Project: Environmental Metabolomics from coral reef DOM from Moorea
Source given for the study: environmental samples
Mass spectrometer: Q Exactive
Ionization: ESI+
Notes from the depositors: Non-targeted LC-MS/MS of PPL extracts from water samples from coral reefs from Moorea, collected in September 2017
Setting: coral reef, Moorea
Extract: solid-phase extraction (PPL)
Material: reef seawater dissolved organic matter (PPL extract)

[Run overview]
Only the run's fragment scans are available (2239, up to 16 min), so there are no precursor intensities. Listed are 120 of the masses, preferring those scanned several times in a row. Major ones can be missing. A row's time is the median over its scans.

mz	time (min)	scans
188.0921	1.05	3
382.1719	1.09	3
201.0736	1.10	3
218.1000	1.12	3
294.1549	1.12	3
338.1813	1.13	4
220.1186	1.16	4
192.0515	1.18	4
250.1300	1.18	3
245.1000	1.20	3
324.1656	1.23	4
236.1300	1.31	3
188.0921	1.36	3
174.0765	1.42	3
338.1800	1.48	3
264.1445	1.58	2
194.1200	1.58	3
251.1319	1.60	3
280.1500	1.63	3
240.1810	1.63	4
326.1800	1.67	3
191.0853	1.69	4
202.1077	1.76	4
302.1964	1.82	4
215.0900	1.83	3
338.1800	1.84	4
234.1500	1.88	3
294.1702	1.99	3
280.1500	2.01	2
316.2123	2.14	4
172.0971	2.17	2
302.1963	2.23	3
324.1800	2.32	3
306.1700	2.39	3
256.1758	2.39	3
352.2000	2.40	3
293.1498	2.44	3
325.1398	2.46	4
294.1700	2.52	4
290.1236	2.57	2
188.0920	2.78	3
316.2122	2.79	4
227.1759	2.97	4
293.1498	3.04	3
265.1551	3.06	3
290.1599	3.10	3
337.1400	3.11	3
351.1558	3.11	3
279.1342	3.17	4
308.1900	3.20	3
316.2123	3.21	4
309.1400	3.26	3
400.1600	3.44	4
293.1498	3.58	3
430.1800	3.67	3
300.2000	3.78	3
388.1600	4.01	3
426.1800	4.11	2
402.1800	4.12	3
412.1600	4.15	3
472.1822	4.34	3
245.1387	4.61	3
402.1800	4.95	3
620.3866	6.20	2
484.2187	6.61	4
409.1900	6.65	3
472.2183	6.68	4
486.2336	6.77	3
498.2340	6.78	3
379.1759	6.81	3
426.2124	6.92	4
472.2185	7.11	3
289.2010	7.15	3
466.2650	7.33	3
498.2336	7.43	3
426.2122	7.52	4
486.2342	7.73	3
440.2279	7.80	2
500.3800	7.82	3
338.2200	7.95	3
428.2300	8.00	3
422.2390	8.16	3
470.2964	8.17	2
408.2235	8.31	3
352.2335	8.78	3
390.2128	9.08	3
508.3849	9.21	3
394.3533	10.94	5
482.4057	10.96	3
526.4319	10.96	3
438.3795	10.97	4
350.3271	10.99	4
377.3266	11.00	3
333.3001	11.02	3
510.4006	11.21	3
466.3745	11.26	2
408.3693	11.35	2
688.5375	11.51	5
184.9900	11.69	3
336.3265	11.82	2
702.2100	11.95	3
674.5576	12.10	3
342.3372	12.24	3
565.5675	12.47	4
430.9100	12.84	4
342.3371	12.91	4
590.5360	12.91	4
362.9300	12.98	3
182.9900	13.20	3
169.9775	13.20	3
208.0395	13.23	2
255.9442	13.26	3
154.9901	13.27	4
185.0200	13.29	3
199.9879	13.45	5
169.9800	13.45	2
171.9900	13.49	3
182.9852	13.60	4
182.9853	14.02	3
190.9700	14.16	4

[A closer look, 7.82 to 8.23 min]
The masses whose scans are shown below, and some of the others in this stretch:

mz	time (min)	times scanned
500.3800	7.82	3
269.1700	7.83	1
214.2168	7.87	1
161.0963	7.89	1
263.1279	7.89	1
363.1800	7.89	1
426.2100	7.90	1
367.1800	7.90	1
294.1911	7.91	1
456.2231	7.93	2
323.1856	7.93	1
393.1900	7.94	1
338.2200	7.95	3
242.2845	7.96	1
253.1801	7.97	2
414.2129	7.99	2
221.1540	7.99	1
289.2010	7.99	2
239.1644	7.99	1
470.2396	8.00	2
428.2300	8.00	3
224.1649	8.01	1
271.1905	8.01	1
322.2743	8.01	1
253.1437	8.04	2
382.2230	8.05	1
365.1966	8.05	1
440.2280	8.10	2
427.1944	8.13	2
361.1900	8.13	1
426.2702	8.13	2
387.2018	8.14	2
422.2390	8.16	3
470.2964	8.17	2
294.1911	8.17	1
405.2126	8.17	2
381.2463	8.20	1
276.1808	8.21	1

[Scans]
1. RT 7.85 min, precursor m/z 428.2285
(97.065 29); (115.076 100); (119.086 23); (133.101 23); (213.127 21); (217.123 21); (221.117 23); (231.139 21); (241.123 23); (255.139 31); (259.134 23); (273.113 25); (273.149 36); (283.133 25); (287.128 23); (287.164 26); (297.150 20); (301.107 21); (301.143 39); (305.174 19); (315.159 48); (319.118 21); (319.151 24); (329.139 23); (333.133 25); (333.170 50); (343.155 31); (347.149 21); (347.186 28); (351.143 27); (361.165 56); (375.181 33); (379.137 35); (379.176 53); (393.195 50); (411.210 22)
C21H34NO8+; most likely C21H30O8 as [M+NH4]+. No structure assigned. (p = 0.97).
Peaks: 97.065 C6H9O+; 115.076 C6H11O2+; 119.086 C9H11+; 133.101 C10H13+; 213.127 C15H17O+; 217.123 C14H17O2+; 221.117 C13H17O3+; 231.139 C15H19O2+ (loss of C6H15NO6); 283.133 C18H19O3+; 287.164 C18H23O3+; 297.150 C19H21O3+; 301.143 C18H21O4+; 305.174 C18H25O4+ (loss of C3H9NO4); 315.159 C19H23O4+; 329.139 C19H21O5+; 333.133 C18H21O6+; 333.170 C19H25O5+; 343.155 C20H23O5+; 347.149 C19H23O6+; 347.186 C20H27O5+; 351.143 C18H23O7+; 361.165 C20H25O6+; 375.181 C21H27O6+ (loss of 2 H2O + NH3); 379.176 C20H27O7+

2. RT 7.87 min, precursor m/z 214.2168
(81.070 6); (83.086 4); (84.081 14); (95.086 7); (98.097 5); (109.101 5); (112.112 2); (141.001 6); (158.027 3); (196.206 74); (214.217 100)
Composition C13H28NO+; not identified further. (p = 1.00).
Peaks: 81.070 C6H9+; 83.086 C6H11+ (loss of C7H17NO); 84.081 C5H10N+ (loss of C8H18O); 95.086 C7H11+; 98.097 C6H12N+ (loss of C7H16O); 109.101 C8H13+; 196.206 C13H26N+ (loss of H2O); 214.217 precursor

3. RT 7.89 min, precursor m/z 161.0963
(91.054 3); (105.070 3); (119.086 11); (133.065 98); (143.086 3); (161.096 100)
Composition C11H13O+; not identified further. (p = 1.00).
Peaks: 119.086 C9H11+ (loss of C2H2O); 133.065 C9H9O+ (loss of C2H4); 161.096 precursor

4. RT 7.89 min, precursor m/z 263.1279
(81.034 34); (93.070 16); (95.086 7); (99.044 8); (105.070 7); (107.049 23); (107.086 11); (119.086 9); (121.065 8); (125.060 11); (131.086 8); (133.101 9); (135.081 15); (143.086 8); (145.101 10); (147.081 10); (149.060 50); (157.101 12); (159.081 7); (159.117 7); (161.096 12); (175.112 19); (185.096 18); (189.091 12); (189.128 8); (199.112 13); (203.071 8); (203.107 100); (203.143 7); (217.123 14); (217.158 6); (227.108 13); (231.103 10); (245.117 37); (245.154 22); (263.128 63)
Composition C15H19O4+; not identified further. (p = 1.00).
Peaks: 81.034 C5H5O+ (loss of C10H14O3); 93.070 C7H9+ (loss of C8H10O4); 95.086 C7H11+ (loss of C8H8O4); 99.044 C5H7O2+ (loss of C10H12O2); 105.070 C8H9+ (loss of C7H10O4); 107.049 C7H7O+ (loss of C8H12O3); 107.086 C8H11+ (loss of C7H8O4); 119.086 C9H11+ (loss of C6H8O4); 121.065 C8H9O+ (loss of C7H10O3); 125.060 C7H9O2+ (loss of C8H10O2); 131.086 C10H11+ (loss of C5H8O4); 133.101 C10H13+ (loss of C5H6O4); 135.081 C9H11O+ (loss of C6H8O3); 143.086 C11H11+ (loss of C4H8O4); 145.101 C11H13+ (loss of C4H6O4); 147.081 C10H11O+ (loss of C5H8O3); 149.060 C9H9O2+ (loss of C6H10O2); 157.101 C12H13+ (loss of C3H6O4); 159.081 C11H11O+ (loss of C4H8O3); 159.117 C12H15+ (loss of C3H4O4); 161.096 C11H13O+ (loss of C4H6O3); 175.112 C12H15O+ (loss of C3H4O3); 185.096 C13H13O+ (loss of C2H6O3); 189.091 C12H13O2+ (loss of C3H6O2); 189.128 C13H17O+ (loss of C2H2O3); 199.112 C14H15O+ (loss of CH2O2 + H2O); 203.071 C12H11O3+ (loss of C3H8O); 203.107 C13H15O2+ (loss of C2H4O2); 217.123 C14H17O2+ (loss of CH2O2); 227.108 C15H15O2+ (loss of 2 H2O); 231.103 C14H15O3+ (loss of CH4O); 245.117 C15H17O3+ (loss of H2O); 263.128 precursor

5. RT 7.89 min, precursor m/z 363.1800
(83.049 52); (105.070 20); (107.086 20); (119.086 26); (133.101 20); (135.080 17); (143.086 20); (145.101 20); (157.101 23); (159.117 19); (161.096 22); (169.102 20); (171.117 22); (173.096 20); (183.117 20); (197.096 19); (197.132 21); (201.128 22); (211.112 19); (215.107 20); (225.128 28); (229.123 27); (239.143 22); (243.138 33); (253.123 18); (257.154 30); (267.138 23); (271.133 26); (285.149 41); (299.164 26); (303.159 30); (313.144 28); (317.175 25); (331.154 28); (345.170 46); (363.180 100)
Composition C20H27O6+; not identified further. (p = 1.00).
Peaks: 83.049 C5H7O+; 105.070 C8H9+; 107.086 C8H11+; 119.086 C9H11+; 133.101 C10H13+; 135.080 C9H11O+; 143.086 C11H11+; 145.101 C11H13+; 157.101 C12H13+; 159.117 C12H15+; 161.096 C11H13O+; 169.102 C13H13+ (loss of C7H14O6); 171.117 C13H15+ (loss of C7H12O6); 173.096 C12H13O+ (loss of C8H14O5); 183.117 C14H15+ (loss of C6H12O6); 197.096 C14H13O+ (loss of C6H14O5); 197.132 C15H17+ (loss of C5H10O6); 201.128 C14H17O+ (loss of C6H10O5); 211.112 C15H15O+ (loss of C5H12O5); 215.107 C14H15O2+ (loss of C6H12O4); 225.128 C16H17O+ (loss of C4H10O5); 229.123 C15H17O2+ (loss of C5H10O4); 239.143 C17H19O+ (loss of C3H8O5); 243.138 C16H19O2+ (loss of C4H8O4); 253.123 C17H17O2+; 257.154 C17H21O2+ (loss of C3H6O4); 267.138 C18H19O2+; 271.133 C17H19O3+ (loss of C3H8O3); 285.149 C18H21O3+ (loss of C2H6O3); 299.164 C19H23O3+ (loss of CH2O2 + H2O); 303.159 C18H23O4+ (loss of C2H4O2); 313.144 C19H21O4+; 317.175 C19H25O4+ (loss of CH2O2); 331.154 C19H23O5+ (loss of CH4O); 345.170 C20H25O5+ (loss of H2O); 363.180 precursor

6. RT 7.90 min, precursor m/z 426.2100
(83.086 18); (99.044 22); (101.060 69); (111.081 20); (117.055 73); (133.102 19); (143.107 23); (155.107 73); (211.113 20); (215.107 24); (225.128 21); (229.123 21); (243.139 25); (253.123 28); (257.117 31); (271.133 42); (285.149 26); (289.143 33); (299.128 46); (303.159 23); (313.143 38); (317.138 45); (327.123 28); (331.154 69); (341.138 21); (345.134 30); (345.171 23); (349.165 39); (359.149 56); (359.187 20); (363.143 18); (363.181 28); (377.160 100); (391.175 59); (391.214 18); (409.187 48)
Composition C19H33NNaO8+; not identified further. This ion alone may not settle the call. (p = 0.92).
Peaks: 83.086 C6H11+; 99.044 C5H7O2+; 101.060 C5H9O2+; 111.081 C7H11O+; 117.055 C5H9O3+; 133.102 C10H13+; 143.107 C8H15O2+; 155.107 C9H15O2+; 211.113 C15H15O+; 215.107 C14H15O2+; 225.128 C16H17O+; 229.123 C15H17O2+; 243.139 C16H19O2+; 253.123 C17H17O2+; 257.117 C16H17O3+; 271.133 C17H19O3+; 285.149 C18H21O3+; 289.143 C17H21O4+; 299.128 C18H19O4+; 303.159 C18H23O4+; 317.138 C18H21O5+; 331.154 C19H23O5+; 349.165 C19H25O6+

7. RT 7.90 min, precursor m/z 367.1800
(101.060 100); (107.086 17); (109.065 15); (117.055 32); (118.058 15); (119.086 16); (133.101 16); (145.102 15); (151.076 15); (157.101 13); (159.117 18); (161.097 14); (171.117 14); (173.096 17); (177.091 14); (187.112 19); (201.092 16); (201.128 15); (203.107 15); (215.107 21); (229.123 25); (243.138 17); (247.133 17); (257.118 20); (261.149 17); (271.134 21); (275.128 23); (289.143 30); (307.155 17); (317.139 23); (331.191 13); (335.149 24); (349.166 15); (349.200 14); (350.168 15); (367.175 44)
By mass alone: 171.117 C13H15+, 159.117 C12H15+, 157.101 C12H13+, 151.076 C9H11O2+, 145.102 C11H13+, 133.101 C10H13+, 119.086 C9H11+, 117.055 C5H9O3+, 109.065 C7H9O+, 107.086 C8H11+, 101.060 C5H9O2+.

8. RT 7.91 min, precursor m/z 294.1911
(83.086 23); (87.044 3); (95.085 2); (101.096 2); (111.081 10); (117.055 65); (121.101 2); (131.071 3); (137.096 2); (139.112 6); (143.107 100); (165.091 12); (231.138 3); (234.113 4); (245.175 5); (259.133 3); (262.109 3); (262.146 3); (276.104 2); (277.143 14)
C13H28NO6+; most likely C13H24O6 as [M+NH4]+. No structure assigned. (p = 0.81).
Peaks: 83.086 C6H11+; 111.081 C7H11O+; 117.055 C5H9O3+ (loss of C8H19NO3); 139.112 C9H15O+; 143.107 C8H15O2+ (loss of C5H13NO4); 165.091 C10H13O2+

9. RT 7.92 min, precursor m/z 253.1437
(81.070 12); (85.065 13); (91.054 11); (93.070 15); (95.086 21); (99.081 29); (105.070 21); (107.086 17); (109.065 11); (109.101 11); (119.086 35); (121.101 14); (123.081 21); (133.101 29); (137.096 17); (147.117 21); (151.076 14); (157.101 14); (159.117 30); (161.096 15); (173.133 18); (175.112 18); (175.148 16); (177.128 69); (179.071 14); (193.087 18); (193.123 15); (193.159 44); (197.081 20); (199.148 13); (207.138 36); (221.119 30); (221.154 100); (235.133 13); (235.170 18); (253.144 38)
C14H21O4+; most likely C14H20O4 as [M+H]+. No structure assigned. (p = 0.76).
Peaks: 81.070 C6H9+ (loss of C8H12O4); 85.065 C5H9O+ (loss of C9H12O3); 91.054 C7H7+ (loss of C7H14O4); 93.070 C7H9+ (loss of C7H12O4); 95.086 C7H11+ (loss of C7H10O4); 99.081 C6H11O+ (loss of C8H10O3); 105.070 C8H9+ (loss of C6H12O4); 107.086 C8H11+ (loss of C6H10O4); 109.065 C7H9O+ (loss of C7H12O3); 109.101 C8H13+ (loss of C6H8O4); 119.086 C9H11+ (loss of C5H10O4); 121.101 C9H13+ (loss of C5H8O4); 123.081 C8H11O+ (loss of C6H10O3); 133.101 C10H13+ (loss of C4H8O4); 137.096 C9H13O+ (loss of C5H8O3); 147.117 C11H15+ (loss of C3H6O4); 151.076 C9H11O2+ (loss of C5H10O2); 157.101 C12H13+; 159.117 C12H15+ (loss of C2H6O4); 161.096 C11H13O+ (loss of C3H8O3); 173.133 C13H17+ (loss of CH4O4); 175.112 C12H15O+ (loss of C2H6O3); 175.148 C13H19+ (loss of CH2O4); 177.128 C12H17O+ (loss of C2H4O3); 179.071 C10H11O3+ (loss of C4H10O); 193.087 C11H13O3+ (loss of C3H8O); 193.123 C12H17O2+ (loss of C2H4O2); 197.081 C10H13O4+ (loss of C4H8); 207.138 C13H19O2+ (loss of CH2O2); 235.133 C14H19O3+ (loss of H2O); 253.144 precursor

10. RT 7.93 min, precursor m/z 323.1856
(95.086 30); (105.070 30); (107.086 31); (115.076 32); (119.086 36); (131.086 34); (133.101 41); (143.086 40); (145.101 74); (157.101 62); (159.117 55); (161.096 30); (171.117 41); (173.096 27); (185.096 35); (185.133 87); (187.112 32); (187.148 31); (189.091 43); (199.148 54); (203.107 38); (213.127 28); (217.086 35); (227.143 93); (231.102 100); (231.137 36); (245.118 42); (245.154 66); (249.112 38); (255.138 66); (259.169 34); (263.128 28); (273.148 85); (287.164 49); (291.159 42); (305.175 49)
C18H27O5+; most likely C18H26O5 as [M+H]+. No structure assigned. (p = 0.87).
Peaks: 95.086 C7H11+; 105.070 C8H9+; 107.086 C8H11+; 115.076 C6H11O2+; 119.086 C9H11+; 131.086 C10H11+ (loss of C8H16O5); 133.101 C10H13+ (loss of C8H14O5); 143.086 C11H11+ (loss of C7H16O5); 145.101 C11H13+ (loss of C7H14O5); 157.101 C12H13+ (loss of C6H14O5); 159.117 C12H15+ (loss of C6H12O5); 161.096 C11H13O+ (loss of C7H14O4); 171.117 C13H15+ (loss of C5H12O5); 173.096 C12H13O+ (loss of C6H14O4); 185.133 C14H17+ (loss of C4H10O5); 187.112 C13H15O+ (loss of C5H12O4); 187.148 C14H19+ (loss of C4H8O5); 189.091 C12H13O2+ (loss of C6H14O3); 199.148 C15H19+ (loss of C3H8O5); 203.107 C13H15O2+ (loss of C5H12O3); 213.127 C15H17O+; 227.143 C16H19O+; 245.118 C15H17O3+; 245.154 C16H21O2+ (loss of C2H6O3); 249.112 C14H17O4+ (loss of C4H10O); 255.138 C17H19O2+; 259.169 C17H23O2+ (loss of CH2O2 + H2O); 263.128 C15H19O4+ (loss of C3H8O); 273.148 C17H21O3+; 287.164 C18H23O3+ (loss of 2 H2O); 291.159 C17H23O4+ (loss of CH4O); 305.175 C18H25O4+ (loss of H2O)

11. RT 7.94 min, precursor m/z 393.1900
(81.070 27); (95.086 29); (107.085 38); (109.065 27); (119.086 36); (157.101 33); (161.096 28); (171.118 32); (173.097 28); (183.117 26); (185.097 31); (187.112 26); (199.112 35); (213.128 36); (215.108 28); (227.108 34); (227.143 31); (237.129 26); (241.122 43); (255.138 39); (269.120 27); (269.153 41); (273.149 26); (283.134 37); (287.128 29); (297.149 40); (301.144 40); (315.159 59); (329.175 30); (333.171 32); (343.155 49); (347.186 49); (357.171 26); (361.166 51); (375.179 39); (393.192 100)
C21H29O7+; most likely C21H28O7 as [M+H]+. No structure assigned. (p = 0.87).
Peaks: 81.070 C6H9+; 95.086 C7H11+; 107.085 C8H11+; 109.065 C7H9O+; 119.086 C9H11+; 157.101 C12H13+; 161.096 C11H13O+; 171.118 C13H15+; 173.097 C12H13O+; 183.117 C14H15+; 185.097 C13H13O+; 187.112 C13H15O+; 199.112 C14H15O+ (loss of C7H14O6); 213.128 C15H17O+ (loss of C6H12O6); 227.108 C15H15O2+ (loss of C6H14O5); 227.143 C16H19O+ (loss of C5H10O6); 241.122 C16H17O2+ (loss of C5H12O5); 255.138 C17H19O2+ (loss of C4H10O5); 269.153 C18H21O2+ (loss of C3H8O5); 273.149 C17H21O3+ (loss of C4H8O4); 283.134 C18H19O3+; 287.128 C17H19O4+ (loss of C4H10O3); 297.149 C19H21O3+; 301.144 C18H21O4+ (loss of C3H8O3); 315.159 C19H23O4+ (loss of C2H6O3); 329.175 C20H25O4+ (loss of CH2O2 + H2O); 333.171 C19H25O5+ (loss of C2H4O2); 343.155 C20H23O5+; 347.186 C20H27O5+ (loss of CH2O2); 357.171 C21H25O5+ (loss of 2 H2O); 361.166 C20H25O6+ (loss of CH4O); 375.179 C21H27O6+ (loss of H2O); 393.192 precursor

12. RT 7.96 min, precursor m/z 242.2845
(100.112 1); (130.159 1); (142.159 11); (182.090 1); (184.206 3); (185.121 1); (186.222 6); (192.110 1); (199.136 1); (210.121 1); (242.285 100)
Best structure, with high confidence: Tetrabutylammonium, CCCC[N+](CCCC)(CCCC)CCCC (C16H36N, [M]+). (p = 0.95).
Ranked candidates for C16H36N [M]+: Tetrabutylammonium, CCCC[N+](CCCC)(CCCC)CCCC, p=0.95; not listed, p=0.05
Peaks: 100.112 C6H14N+ (loss of C10H22); 130.159 C8H20N+ (loss of C8H16); 142.159 C9H20N+ (loss of C7H16); 184.206 C12H26N+ (loss of C4H10); 186.222 C12H28N+ (loss of C4H8); 242.285 precursor

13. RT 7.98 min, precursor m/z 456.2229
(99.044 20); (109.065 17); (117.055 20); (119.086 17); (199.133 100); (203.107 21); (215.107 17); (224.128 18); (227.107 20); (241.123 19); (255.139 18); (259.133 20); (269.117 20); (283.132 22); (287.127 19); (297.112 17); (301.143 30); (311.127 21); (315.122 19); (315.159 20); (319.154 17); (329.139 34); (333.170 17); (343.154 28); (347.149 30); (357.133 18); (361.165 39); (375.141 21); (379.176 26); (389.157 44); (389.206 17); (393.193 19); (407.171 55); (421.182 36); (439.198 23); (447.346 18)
C22H34NO9+; most likely C22H30O9 as [M+NH4]+. No structure assigned. (p = 0.98).
Peaks: 99.044 C5H7O2+; 109.065 C7H9O+; 117.055 C5H9O3+; 119.086 C9H11+; 199.133 C11H19O3+; 203.107 C13H15O2+; 215.107 C14H15O2+; 224.128 C12H18NO3+; 227.107 C15H15O2+; 241.123 C16H17O2+; 259.133 C16H19O3+ (loss of C6H15NO6); 311.127 C19H19O4+; 315.159 C19H23O4+; 319.154 C18H23O5+ (loss of C4H11NO4); 329.139 C19H21O5+; 333.170 C19H25O5+ (loss of C3H9NO4); 343.154 C20H23O5+; 347.149 C19H23O6+; 357.133 C20H21O6+; 361.165 C20H25O6+; 379.176 C20H27O7+ (loss of C2H7NO2); 389.206 C18H31NO8+•; 407.171 C21H27O8+; 439.198 C22H31O9+ (loss of NH3)

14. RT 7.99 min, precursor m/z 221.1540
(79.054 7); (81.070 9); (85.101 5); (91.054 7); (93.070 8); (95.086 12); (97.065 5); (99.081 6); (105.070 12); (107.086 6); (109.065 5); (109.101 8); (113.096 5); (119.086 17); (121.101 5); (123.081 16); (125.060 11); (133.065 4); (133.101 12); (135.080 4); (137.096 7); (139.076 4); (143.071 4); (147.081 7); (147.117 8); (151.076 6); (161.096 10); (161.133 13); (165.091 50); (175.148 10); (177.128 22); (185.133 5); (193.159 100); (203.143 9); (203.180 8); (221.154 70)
Composition C14H21O2+; not identified further. (p = 1.00).
Peaks: 79.054 C6H7+ (loss of C8H14O2); 81.070 C6H9+ (loss of C8H12O2); 85.101 C6H13+ (loss of C8H8O2); 91.054 C7H7+ (loss of C7H14O2); 93.070 C7H9+ (loss of C7H12O2); 95.086 C7H11+ (loss of C7H10O2); 97.065 C6H9O+ (loss of C8H12O); 99.081 C6H11O+ (loss of C8H10O); 105.070 C8H9+ (loss of C6H12O2); 107.086 C8H11+ (loss of C6H10O2); 109.065 C7H9O+ (loss of C7H12O); 109.101 C8H13+ (loss of C6H8O2); 113.096 C7H13O+ (loss of C7H8O); 119.086 C9H11+ (loss of C5H10O2); 121.101 C9H13+ (loss of C5H8O2); 123.081 C8H11O+ (loss of C6H10O); 125.060 C7H9O2+ (loss of C7H12); 133.101 C10H13+ (loss of C4H8O2); 137.096 C9H13O+ (loss of C5H8O); 139.076 C8H11O2+ (loss of C6H10); 147.081 C10H11O+ (loss of C4H10O); 147.117 C11H15+ (loss of C3H6O2); 151.076 C9H11O2+ (loss of C5H10); 161.096 C11H13O+ (loss of C3H8O); 161.133 C12H17+ (loss of C2H4O2); 165.091 C10H13O2+ (loss of C4H8); 175.148 C13H19+ (loss of CH2O2); 177.128 C12H17O+ (loss of C2H4O); 185.133 C14H17+ (loss of 2 H2O); 193.159 C13H21O+ (loss of CO); 203.143 C14H19O+ (loss of H2O); 221.154 precursor

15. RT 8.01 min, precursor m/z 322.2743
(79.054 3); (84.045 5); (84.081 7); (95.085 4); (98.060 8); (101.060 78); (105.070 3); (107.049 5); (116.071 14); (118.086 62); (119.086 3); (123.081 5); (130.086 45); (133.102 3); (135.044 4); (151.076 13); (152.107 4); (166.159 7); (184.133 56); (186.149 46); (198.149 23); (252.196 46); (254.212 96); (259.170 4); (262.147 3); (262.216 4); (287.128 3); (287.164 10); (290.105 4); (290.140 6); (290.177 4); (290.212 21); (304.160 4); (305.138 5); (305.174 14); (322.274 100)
C20H36NO2+; most likely C20H35NO2 as [M+H]+. No structure assigned. (p = 0.88).
Peaks: 84.045 C4H6NO+; 84.081 C5H10N+; 95.085 C7H11+; 98.060 C5H8NO+; 101.060 C5H9O2+; 107.049 C7H7O+; 116.071 C5H10NO2+; 118.086 C5H12NO2+; 123.081 C8H11O+ (loss of C12H25NO); 130.086 C6H12NO2+ (loss of C14H24); 135.044 C8H7O2+; 151.076 C9H11O2+ (loss of C11H25N); 166.159 C11H20N+ (loss of C9H16O2); 184.133 C10H18NO2+ (loss of C10H18); 186.149 C10H20NO2+ (loss of C10H16); 198.149 C11H20NO2+ (loss of C9H16); 252.196 C15H26NO2+ (loss of C5H10); 254.212 C15H28NO2+ (loss of C5H8); 322.274 precursor

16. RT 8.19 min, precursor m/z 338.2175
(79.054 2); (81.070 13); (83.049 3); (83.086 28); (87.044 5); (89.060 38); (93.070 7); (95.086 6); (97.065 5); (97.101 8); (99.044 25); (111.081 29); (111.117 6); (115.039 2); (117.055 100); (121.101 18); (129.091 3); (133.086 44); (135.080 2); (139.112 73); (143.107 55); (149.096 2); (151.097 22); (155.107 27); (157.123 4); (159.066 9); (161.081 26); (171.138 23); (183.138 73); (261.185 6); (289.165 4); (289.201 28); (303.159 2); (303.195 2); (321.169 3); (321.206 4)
C15H32NO7+; most likely C15H28O7 as [M+NH4]+. No structure assigned. (p = 0.87).
Peaks: 81.070 C6H9+; 83.086 C6H11+; 87.044 C4H7O2+; 89.060 C4H9O2+; 93.070 C7H9+; 95.086 C7H11+; 97.065 C6H9O+; 97.101 C7H13+; 99.044 C5H7O2+; 111.081 C7H11O+; 111.117 C8H15+; 117.055 C5H9O3+; 121.101 C9H13+; 133.086 C6H13O3+; 139.112 C9H15O+; 143.107 C8H15O2+ (loss of C7H17NO5); 151.097 C6H15O4+ (loss of C9H17NO3); 155.107 C9H15O2+; 159.066 C7H11O4+; 161.081 C7H13O4+ (loss of C8H19NO3); 171.138 C10H19O2+ (loss of C5H13NO5); 183.138 C11H19O2+; 289.165 C14H25O6+

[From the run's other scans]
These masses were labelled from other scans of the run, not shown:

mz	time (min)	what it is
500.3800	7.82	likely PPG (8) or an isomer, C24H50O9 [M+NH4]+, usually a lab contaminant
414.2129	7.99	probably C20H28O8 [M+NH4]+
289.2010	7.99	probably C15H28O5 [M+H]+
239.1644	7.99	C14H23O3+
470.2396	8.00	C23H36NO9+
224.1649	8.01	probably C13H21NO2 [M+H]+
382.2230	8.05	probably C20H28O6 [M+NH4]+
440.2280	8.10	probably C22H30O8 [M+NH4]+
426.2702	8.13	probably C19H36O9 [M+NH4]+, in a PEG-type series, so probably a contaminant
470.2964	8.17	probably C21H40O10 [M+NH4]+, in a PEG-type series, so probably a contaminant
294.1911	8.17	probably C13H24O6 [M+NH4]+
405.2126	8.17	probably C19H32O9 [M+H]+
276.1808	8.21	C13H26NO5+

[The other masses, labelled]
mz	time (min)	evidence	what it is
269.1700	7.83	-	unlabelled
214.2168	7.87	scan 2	C13H28NO+
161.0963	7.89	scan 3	C11H13O+
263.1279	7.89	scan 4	C15H19O4+
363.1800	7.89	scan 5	C20H27O6+
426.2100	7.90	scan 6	probably C19H33NNaO8+
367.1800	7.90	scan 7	unlabelled
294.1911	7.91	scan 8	probably C13H24O6 [M+NH4]+
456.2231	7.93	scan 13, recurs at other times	probably C22H30O9 [M+NH4]+ (perhaps background, or a peak's tail)
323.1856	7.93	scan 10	probably C18H26O5 [M+H]+
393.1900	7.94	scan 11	probably C21H28O7 [M+H]+
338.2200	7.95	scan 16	probably C15H28O7 [M+NH4]+
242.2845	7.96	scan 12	Tetrabutylammonium, C16H36N [M]+, usually a lab contaminant
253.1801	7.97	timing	probably [M+H-2H2O]+ of the molecule that gives 289.2010 (C15H28O5)
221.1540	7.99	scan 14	C14H21O2+
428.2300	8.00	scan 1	probably C21H30O8 [M+NH4]+
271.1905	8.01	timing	probably [M+H-H2O]+ of the molecule that gives 289.2010 (C15H28O5)
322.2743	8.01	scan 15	probably C20H35NO2 [M+H]+
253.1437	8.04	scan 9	probably C14H20O4 [M+H]+
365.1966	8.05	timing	probably [M+H]+ of the molecule that gives 382.2230 (C20H28O6)
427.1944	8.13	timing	probably [M+Na]+ of the molecule that gives 405.2126 (C19H32O9)
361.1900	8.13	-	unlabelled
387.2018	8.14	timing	probably [M+H-H2O]+ of the molecule that gives 405.2126 (C19H32O9)
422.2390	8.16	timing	probably [M+NH4]+ of the molecule that gives 405.2126 (C19H32O9)
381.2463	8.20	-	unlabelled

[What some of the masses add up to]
- At 7.99 min, 3 masses probably come from one molecule, C15H28O5: 289.2010 [M+H]+, 271.1905 [M+H-H2O]+ and 253.1801 [M+H-2H2O]+.
- At 8.05 min, 2 masses probably come from one molecule, C20H28O6: 382.2230 [M+NH4]+ and 365.1966 [M+H]+.
- At 8.17 min, 4 masses probably come from one molecule, C19H32O9: 405.2126 [M+H]+, 427.1944 [M+Na]+, 422.2390 [M+NH4]+ and 387.2018 [M+H-H2O]+.